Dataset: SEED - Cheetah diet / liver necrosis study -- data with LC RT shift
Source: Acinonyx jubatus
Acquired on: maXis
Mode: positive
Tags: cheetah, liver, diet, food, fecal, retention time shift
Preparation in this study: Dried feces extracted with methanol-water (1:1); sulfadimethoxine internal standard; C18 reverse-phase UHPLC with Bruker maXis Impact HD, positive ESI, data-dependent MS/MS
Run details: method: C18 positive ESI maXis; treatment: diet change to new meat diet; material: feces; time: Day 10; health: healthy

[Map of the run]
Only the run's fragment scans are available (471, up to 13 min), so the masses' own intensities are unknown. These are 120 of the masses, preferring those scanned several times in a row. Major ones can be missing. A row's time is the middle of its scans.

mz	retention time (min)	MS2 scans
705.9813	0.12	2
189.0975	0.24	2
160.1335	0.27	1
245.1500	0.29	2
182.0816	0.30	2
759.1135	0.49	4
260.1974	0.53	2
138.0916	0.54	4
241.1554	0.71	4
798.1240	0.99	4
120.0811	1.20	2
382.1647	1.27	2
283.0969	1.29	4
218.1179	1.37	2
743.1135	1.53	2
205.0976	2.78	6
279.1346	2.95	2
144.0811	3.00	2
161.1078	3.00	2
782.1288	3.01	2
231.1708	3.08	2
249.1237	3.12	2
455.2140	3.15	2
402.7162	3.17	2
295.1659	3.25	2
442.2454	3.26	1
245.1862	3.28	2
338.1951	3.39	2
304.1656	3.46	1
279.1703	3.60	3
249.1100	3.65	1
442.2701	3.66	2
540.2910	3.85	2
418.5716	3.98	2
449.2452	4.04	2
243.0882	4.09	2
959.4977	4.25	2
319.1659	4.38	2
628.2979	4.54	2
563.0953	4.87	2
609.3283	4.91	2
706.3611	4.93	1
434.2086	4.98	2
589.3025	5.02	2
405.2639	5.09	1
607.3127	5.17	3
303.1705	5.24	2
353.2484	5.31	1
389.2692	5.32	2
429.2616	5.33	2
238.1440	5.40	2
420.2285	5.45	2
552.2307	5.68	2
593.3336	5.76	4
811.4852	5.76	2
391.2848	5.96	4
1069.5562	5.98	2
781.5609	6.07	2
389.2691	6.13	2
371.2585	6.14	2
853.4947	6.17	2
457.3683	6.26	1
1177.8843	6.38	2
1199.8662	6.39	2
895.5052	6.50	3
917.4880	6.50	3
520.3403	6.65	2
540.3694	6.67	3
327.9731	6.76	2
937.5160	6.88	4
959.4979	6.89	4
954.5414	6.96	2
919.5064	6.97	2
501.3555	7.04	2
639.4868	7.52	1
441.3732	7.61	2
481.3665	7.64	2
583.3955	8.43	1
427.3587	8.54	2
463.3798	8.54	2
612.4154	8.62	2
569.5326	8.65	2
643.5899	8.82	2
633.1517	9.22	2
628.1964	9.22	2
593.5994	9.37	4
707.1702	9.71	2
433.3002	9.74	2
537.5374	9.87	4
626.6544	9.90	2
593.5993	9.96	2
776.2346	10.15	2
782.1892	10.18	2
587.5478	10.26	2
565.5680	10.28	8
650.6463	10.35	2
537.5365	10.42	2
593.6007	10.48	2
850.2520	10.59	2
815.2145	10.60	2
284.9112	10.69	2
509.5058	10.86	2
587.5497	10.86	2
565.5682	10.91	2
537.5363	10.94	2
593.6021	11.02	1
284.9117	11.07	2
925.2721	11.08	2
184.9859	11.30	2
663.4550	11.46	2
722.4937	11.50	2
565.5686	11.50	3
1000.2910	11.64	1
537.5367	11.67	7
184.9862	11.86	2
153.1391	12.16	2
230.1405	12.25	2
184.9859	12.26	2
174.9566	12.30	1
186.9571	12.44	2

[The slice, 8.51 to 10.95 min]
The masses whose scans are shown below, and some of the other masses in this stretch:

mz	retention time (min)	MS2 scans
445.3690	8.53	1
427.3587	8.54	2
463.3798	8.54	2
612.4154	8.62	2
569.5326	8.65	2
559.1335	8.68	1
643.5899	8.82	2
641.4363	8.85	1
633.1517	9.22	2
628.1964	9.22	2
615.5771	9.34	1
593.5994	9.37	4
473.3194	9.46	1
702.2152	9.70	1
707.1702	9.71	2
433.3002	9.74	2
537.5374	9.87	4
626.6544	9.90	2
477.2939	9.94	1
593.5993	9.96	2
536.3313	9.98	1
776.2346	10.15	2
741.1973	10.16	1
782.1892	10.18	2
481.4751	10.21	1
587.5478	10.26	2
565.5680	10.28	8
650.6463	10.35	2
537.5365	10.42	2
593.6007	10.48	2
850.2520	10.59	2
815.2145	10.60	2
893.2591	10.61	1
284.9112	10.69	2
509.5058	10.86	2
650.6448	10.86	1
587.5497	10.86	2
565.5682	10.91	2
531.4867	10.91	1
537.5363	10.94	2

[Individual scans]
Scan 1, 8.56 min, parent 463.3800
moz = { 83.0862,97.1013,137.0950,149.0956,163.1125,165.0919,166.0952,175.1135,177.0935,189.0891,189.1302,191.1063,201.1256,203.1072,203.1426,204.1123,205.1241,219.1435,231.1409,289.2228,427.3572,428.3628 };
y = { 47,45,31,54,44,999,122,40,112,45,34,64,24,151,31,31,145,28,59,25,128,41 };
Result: Best ion formula, uncertain: C29H51O4+. Another ion of the same compound would help confirm this.
Fragment ions: 83.0862 = C6H11+; 97.1013 = C7H13+; 149.0956 = C10H13O+; 163.1125 = C11H15O+; 165.0919 = C10H13O2+; 191.1063 = C12H15O2+; 203.1072 = C13H15O2+; 427.3572 = C29H47O2+ loss of 2 H2O

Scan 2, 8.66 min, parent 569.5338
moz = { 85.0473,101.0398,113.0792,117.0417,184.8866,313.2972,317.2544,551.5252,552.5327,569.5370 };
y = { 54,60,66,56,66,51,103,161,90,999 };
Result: Likely inorganic or metal-containing ion. This scan alone may not settle the call.

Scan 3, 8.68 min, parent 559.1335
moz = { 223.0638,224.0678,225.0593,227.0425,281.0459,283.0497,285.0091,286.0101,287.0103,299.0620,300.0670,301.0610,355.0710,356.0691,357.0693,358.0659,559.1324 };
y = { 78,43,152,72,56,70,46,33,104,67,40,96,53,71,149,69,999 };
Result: Likely siloxane background ion. This scan alone may not settle the call.

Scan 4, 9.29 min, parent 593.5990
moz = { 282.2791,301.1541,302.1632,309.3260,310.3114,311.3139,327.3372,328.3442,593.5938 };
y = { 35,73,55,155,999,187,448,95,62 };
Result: [M+H]+ of C38H76N2O2; probably CCCCCCCCCCCCCCCCCC(=O)NCCNC(=O)CCCCCCCCCCCCCCCCC or a near isomer.
Fragment ions: 309.3260 = C20H41N2+; 310.3114 = C20H40NO+; 327.3372 = C20H43N2O+; 593.5938 = C38H77N2O2+ precursor

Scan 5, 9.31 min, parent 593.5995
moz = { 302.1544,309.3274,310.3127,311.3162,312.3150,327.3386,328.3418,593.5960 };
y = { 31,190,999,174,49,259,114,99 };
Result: [M+H]+ of C38H76N2O2; probably CCCCCCCCCCCCCCCCCC(=O)NCCNC(=O)CCCCCCCCCCCCCCCCC or a near isomer.
Fragment ions: 309.3274 = C20H41N2+; 310.3127 = C20H40NO+; 327.3386 = C20H43N2O+; 593.5960 = C38H77N2O2+ precursor

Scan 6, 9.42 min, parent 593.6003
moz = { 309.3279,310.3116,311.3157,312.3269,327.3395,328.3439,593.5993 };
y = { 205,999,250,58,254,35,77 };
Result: [M+H]+ of C38H76N2O2; probably CCCCCCCCCCCCCCCCCC(=O)NCCNC(=O)CCCCCCCCCCCCCCCCC or a near isomer.
Fragment ions: 309.3279 = C20H41N2+; 310.3116 = C20H40NO+; 312.3269 = C20H42NO+; 593.5993 = C38H77N2O2+ precursor

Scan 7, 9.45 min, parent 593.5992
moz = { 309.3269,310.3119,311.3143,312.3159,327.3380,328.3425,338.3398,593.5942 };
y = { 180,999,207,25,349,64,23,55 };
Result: [M+H]+ of C38H76N2O2; probably CCCCCCCCCCCCCCCCCC(=O)NCCNC(=O)CCCCCCCCCCCCCCCCC or a near isomer.
Fragment ions: 309.3269 = C20H41N2+; 310.3119 = C20H40NO+; 327.3380 = C20H43N2O+; 593.5942 = C38H77N2O2+ precursor

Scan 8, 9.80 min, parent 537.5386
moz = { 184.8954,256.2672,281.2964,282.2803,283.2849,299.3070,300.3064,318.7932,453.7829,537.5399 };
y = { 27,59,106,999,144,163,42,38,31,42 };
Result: [M+H]+ of C34H68N2O2; a weak lead is N-[2-(hexadecanoylamino)ethyl]hexadecanamide, CCCCCCCCCCCCCCCC(=O)NCCNC(=O)CCCCCCCCCCCCCCC or something close to it.
Fragment ions: 281.2964 = C18H37N2+; 282.2803 = C18H36NO+; 299.3070 = C18H39N2O+; 537.5399 = C34H69N2O2+ precursor

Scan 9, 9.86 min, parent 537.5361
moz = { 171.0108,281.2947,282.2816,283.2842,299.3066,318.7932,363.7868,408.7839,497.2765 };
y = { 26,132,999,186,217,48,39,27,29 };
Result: Ion formula C34H69N2O2+; adduct and structure open. This scan alone may not settle the call.

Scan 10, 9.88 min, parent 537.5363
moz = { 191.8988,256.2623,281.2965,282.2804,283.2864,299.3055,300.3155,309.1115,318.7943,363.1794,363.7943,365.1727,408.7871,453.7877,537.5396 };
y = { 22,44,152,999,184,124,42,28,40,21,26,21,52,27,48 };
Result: [M+H]+ of C34H68N2O2; a weak lead is N-[2-(hexadecanoylamino)ethyl]hexadecanamide, CCCCCCCCCCCCCCCC(=O)NCCNC(=O)CCCCCCCCCCCCCCC or something close to it.
Fragment ions: 281.2965 = C18H37N2+; 282.2804 = C18H36NO+; 299.3055 = C18H39N2O+; 537.5396 = C34H69N2O2+ precursor

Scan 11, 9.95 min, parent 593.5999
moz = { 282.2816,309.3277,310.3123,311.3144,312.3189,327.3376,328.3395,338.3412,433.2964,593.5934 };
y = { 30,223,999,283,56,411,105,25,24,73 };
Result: [M+H]+ of C38H76N2O2; probably CCCCCCCCCCCCCCCCCC(=O)NCCNC(=O)CCCCCCCCCCCCCCCCC or a near isomer. Class: Fatty Acyls.
Fragment ions: 309.3277 = C20H41N2+; 310.3123 = C20H40NO+; 327.3376 = C20H43N2O+; 593.5934 = C38H77N2O2+ precursor

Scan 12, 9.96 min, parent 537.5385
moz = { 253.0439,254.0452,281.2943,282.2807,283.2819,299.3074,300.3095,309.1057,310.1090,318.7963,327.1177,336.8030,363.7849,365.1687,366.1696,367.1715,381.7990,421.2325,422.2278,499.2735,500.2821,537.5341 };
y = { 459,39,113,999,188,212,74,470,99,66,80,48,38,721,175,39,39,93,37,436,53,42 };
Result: [M+H]+ of C34H68N2O2; probably N-[2-(hexadecanoylamino)ethyl]hexadecanamide, CCCCCCCCCCCCCCCC(=O)NCCNC(=O)CCCCCCCCCCCCCCC or a near isomer. Some main peaks are unassigned, so the spectrum may be mixed.

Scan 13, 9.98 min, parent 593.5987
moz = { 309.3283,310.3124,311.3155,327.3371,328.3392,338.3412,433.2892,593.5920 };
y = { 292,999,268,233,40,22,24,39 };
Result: [M+H]+ of C38H76N2O2; probably CCCCCCCCCCCCCCCCCC(=O)NCCNC(=O)CCCCCCCCCCCCCCCCC or a near isomer. Class: Fatty Acyls.
Fragment ions: 309.3283 = C20H41N2+; 310.3124 = C20H40NO+; 327.3371 = C20H43N2O+

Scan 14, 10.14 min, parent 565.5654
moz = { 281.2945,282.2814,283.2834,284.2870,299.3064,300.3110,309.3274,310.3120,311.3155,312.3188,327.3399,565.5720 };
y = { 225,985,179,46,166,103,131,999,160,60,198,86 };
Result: Best ion formula, uncertain: C36H73N2O2+. This spectrum alone may not be enough to confirm it.

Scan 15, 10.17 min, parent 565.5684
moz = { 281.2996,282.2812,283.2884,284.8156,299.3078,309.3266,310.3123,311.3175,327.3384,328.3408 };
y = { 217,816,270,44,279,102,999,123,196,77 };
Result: [M+H]+ of C36H72N2O2; probably N-[2-(hexadecanoylamino)ethyl]octadecanamide, CCCCCCCCCCCCCCCCCC(=O)NCCNC(=O)CCCCCCCCCCCCCCC or a near isomer.
Fragment ions: 299.3078 = C18H39N2O+; 309.3266 = C20H41N2+; 310.3123 = C20H40NO+; 327.3384 = C20H43N2O+

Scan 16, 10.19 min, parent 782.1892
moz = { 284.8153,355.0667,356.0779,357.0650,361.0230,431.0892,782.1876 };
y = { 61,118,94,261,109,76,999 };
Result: [M+NH4]+ of C37H36N2O10S3; a weak lead is Fast green FCF, CCN(Cc1cccc(S(=O)(=O)O)c1)c1ccc(C(=C2C=CC(=[N+](CC)Cc3cccc(S(=O)(=O)O)c3)C=C2)c2ccc(O)cc2S(=O)(=O)[O-])cc1 or something close to it.
Candidates for C37H36N2O10S3 [M+NH4]+, with the chance of each: Fast green FCF, CCN(Cc1cccc(S(=O)(=O)O)c1)c1ccc(C(=C2C=CC(=[N+](CC)Cc3cccc(S(=O)(=O)O)c3)C=C2)c2ccc(O)cc2S(=O)(=O)[O-])cc1 0.50; other 0.50
Fragment ions: 357.0650 = C15H17O8S+; 361.0230 = C13H13O10S+; 782.1876 = C37H40N3O10S3+ precursor

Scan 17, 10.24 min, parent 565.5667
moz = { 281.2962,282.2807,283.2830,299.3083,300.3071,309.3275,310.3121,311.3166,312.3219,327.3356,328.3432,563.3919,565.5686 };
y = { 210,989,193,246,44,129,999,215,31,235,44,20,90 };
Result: [M+H]+ of C36H72N2O2; probably N-[2-(hexadecanoylamino)ethyl]octadecanamide, CCCCCCCCCCCCCCCCCC(=O)NCCNC(=O)CCCCCCCCCCCCCCC or a near isomer.
Fragment ions: 281.2962 = C18H37N2+; 282.2807 = C18H36NO+; 309.3275 = C20H41N2+; 310.3121 = C20H40NO+; 565.5686 = C36H73N2O2+ precursor

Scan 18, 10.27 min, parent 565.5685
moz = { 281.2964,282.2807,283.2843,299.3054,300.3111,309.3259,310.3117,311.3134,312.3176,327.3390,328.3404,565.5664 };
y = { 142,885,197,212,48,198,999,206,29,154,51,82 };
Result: [M+H]+ of C36H72N2O2; probably N-[2-(hexadecanoylamino)ethyl]octadecanamide, CCCCCCCCCCCCCCCCCC(=O)NCCNC(=O)CCCCCCCCCCCCCCC or a near isomer. Class: Fatty Acyls.
Fragment ions: 281.2964 = C18H37N2+; 282.2807 = C18H36NO+; 299.3054 = C18H39N2O+; 310.3117 = C20H40NO+; 327.3390 = C20H43N2O+; 565.5664 = C36H73N2O2+ precursor

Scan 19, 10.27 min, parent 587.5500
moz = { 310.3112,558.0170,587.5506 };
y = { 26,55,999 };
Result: Elutes with scan 15, and the two masses fit one molecule, C36H72N2O2, as [M+H]+ there and [M+Na]+ here. The ion is then C36H72N2NaO2+.

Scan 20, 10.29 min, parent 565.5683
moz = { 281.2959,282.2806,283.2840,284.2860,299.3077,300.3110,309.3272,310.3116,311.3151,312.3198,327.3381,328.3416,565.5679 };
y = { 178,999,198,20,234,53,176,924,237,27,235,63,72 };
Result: [M+H]+ of C36H72N2O2; probably N-[2-(hexadecanoylamino)ethyl]octadecanamide, CCCCCCCCCCCCCCCCCC(=O)NCCNC(=O)CCCCCCCCCCCCCCC or a near isomer.
Fragment ions: 281.2959 = C18H37N2+; 282.2806 = C18H36NO+; 299.3077 = C18H39N2O+; 309.3272 = C20H41N2+; 310.3116 = C20H40NO+; 327.3381 = C20H43N2O+; 565.5679 = C36H73N2O2+ precursor

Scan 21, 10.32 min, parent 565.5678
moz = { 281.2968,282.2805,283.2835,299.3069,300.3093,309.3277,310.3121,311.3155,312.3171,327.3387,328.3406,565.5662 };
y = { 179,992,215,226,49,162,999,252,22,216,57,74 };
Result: [M+H]+ of C36H72N2O2; probably N-[2-(hexadecanoylamino)ethyl]octadecanamide, CCCCCCCCCCCCCCCCCC(=O)NCCNC(=O)CCCCCCCCCCCCCCC or a near isomer. Class: Fatty Acyls.
Fragment ions: 281.2968 = C18H37N2+; 282.2805 = C18H36NO+; 299.3069 = C18H39N2O+; 309.3277 = C20H41N2+; 310.3121 = C20H40NO+; 327.3387 = C20H43N2O+; 565.5662 = C36H73N2O2+ precursor

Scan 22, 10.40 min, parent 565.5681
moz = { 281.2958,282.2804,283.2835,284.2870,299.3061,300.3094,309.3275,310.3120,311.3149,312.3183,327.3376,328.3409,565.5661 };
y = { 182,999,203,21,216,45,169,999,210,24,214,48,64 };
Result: [M+H]+ of C36H72N2O2; probably N-[2-(hexadecanoylamino)ethyl]octadecanamide, CCCCCCCCCCCCCCCCCC(=O)NCCNC(=O)CCCCCCCCCCCCCCC or a near isomer. Class: Fatty Acyls.
Fragment ions: 281.2958 = C18H37N2+; 282.2804 = C18H36NO+; 299.3061 = C18H39N2O+; 309.3275 = C20H41N2+; 310.3120 = C20H40NO+; 327.3376 = C20H43N2O+; 565.5661 = C36H73N2O2+ precursor

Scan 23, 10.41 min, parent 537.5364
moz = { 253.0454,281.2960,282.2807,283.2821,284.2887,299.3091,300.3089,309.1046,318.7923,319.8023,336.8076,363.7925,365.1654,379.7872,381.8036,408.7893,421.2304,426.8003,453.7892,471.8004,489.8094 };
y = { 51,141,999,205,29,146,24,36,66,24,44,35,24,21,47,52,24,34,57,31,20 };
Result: [M+H]+ of C34H68N2O2; a weak lead is N-[2-(hexadecanoylamino)ethyl]hexadecanamide, CCCCCCCCCCCCCCCC(=O)NCCNC(=O)CCCCCCCCCCCCCCC or something close to it. Class: Fatty Acyls.
Fragment ions: 281.2960 = C18H37N2+; 282.2807 = C18H36NO+

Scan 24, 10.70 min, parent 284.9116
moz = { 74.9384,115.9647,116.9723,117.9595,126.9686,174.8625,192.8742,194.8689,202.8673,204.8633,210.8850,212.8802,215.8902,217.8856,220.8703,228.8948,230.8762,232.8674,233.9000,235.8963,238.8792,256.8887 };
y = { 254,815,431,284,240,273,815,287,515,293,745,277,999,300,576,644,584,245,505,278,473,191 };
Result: Likely inorganic or metal-containing ion.

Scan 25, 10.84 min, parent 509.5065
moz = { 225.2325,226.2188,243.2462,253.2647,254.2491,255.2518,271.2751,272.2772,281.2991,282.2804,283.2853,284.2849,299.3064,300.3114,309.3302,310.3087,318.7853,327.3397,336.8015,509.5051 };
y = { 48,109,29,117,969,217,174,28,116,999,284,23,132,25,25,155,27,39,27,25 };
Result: [M+H]+ of C32H64N2O2; a weak lead is N-[2-(tetradecanoylamino)ethyl]hexadecanamide, CCCCCCCCCCCCCCCC(=O)NCCNC(=O)CCCCCCCCCCCCC or something close to it.
Fragment ions: 225.2325 = C14H29N2+; 253.2647 = C16H33N2+; 254.2491 = C16H32NO+; 271.2751 = C16H35N2O+; 282.2804 = C18H36NO+; 299.3064 = C18H39N2O+; 509.5051 = C32H65N2O2+ precursor

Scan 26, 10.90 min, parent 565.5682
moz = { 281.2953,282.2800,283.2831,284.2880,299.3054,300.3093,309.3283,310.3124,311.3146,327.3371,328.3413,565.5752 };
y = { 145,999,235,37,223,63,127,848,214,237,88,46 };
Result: [M+H]+ of C36H72N2O2; probably N-[2-(hexadecanoylamino)ethyl]octadecanamide, CCCCCCCCCCCCCCCCCC(=O)NCCNC(=O)CCCCCCCCCCCCCCC or a near isomer.
Fragment ions: 281.2953 = C18H37N2+; 282.2800 = C18H36NO+; 299.3054 = C18H39N2O+; 309.3283 = C20H41N2+; 310.3124 = C20H40NO+; 327.3371 = C20H43N2O+

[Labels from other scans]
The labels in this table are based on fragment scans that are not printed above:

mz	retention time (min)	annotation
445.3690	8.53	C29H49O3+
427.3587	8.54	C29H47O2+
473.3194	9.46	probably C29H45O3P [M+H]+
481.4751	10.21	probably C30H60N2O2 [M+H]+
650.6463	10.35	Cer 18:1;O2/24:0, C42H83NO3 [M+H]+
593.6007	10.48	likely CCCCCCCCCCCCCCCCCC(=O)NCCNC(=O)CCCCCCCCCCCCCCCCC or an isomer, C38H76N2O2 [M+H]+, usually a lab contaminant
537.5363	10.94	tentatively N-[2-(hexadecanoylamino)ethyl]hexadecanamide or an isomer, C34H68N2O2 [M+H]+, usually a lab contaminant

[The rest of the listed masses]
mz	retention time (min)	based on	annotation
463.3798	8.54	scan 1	tentatively C29H51O4+
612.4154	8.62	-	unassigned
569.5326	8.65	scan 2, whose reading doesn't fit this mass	unassigned
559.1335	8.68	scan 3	probably a siloxane background ion
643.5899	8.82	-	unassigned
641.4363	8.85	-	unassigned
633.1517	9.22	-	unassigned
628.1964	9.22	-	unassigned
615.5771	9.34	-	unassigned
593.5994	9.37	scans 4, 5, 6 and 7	likely CCCCCCCCCCCCCCCCCC(=O)NCCNC(=O)CCCCCCCCCCCCCCCCC or an isomer, C38H76N2O2 [M+H]+, usually a lab contaminant
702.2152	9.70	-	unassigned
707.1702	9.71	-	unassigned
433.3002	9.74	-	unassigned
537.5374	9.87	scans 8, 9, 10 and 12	likely N-[2-(hexadecanoylamino)ethyl]hexadecanamide or an isomer, C34H68N2O2 [M+H]+ (the spectrum may be mixed), usually a lab contaminant
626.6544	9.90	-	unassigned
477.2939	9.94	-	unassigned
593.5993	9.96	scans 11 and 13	likely CCCCCCCCCCCCCCCCCC(=O)NCCNC(=O)CCCCCCCCCCCCCCCCC or an isomer, C38H76N2O2 [M+H]+, usually a lab contaminant
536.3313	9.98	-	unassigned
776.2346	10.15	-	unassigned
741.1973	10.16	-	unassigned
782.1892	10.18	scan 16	tentatively Fast green FCF or an isomer, C37H36N2O10S3 [M+NH4]+, usually a lab contaminant
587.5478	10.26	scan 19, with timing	probably [M+Na]+ of the molecule that gives 565.5680 (likely N-[2-(hexadecanoylamino)ethyl]octadecanamide or an isomer), usually a lab contaminant
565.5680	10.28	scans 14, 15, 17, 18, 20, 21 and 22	likely N-[2-(hexadecanoylamino)ethyl]octadecanamide or an isomer, C36H72N2O2 [M+H]+, usually a lab contaminant
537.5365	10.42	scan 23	tentatively N-[2-(hexadecanoylamino)ethyl]hexadecanamide or an isomer, C34H68N2O2 [M+H]+, usually a lab contaminant
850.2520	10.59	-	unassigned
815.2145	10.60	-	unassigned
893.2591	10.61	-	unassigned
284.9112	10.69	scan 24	probably an inorganic or metal-containing ion
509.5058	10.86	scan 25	tentatively N-[2-(tetradecanoylamino)ethyl]hexadecanamide or an isomer, C32H64N2O2 [M+H]+, usually a lab contaminant
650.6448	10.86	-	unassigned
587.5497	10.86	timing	probably [M+Na]+ of the molecule that gives 565.5682 (likely N-[2-(hexadecanoylamino)ethyl]octadecanamide or an isomer), usually a lab contaminant
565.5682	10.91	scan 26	likely N-[2-(hexadecanoylamino)ethyl]octadecanamide or an isomer, C36H72N2O2 [M+H]+, usually a lab contaminant
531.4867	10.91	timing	probably [M+Na]+ of the molecule that gives 509.5058 (C32H64N2O2), usually a lab contaminant

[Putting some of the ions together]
- At 10.28 min, 2 masses probably come from one molecule, likely N-[2-(hexadecanoylamino)ethyl]octadecanamide or an isomer (C36H72N2O2), usually a lab contaminant: 565.5680 [M+H]+ and 587.5478 [M+Na]+.
- At 10.86 min, 2 masses probably come from one molecule, tentatively N-[2-(tetradecanoylamino)ethyl]hexadecanamide or an isomer (C32H64N2O2), usually a lab contaminant: 509.5058 [M+H]+ and 531.4867 [M+Na]+.
- At 10.91 min, 2 masses probably come from one molecule, likely N-[2-(hexadecanoylamino)ethyl]octadecanamide or an isomer (C36H72N2O2), usually a lab contaminant: 565.5682 [M+H]+ and 587.5497 [M+Na]+.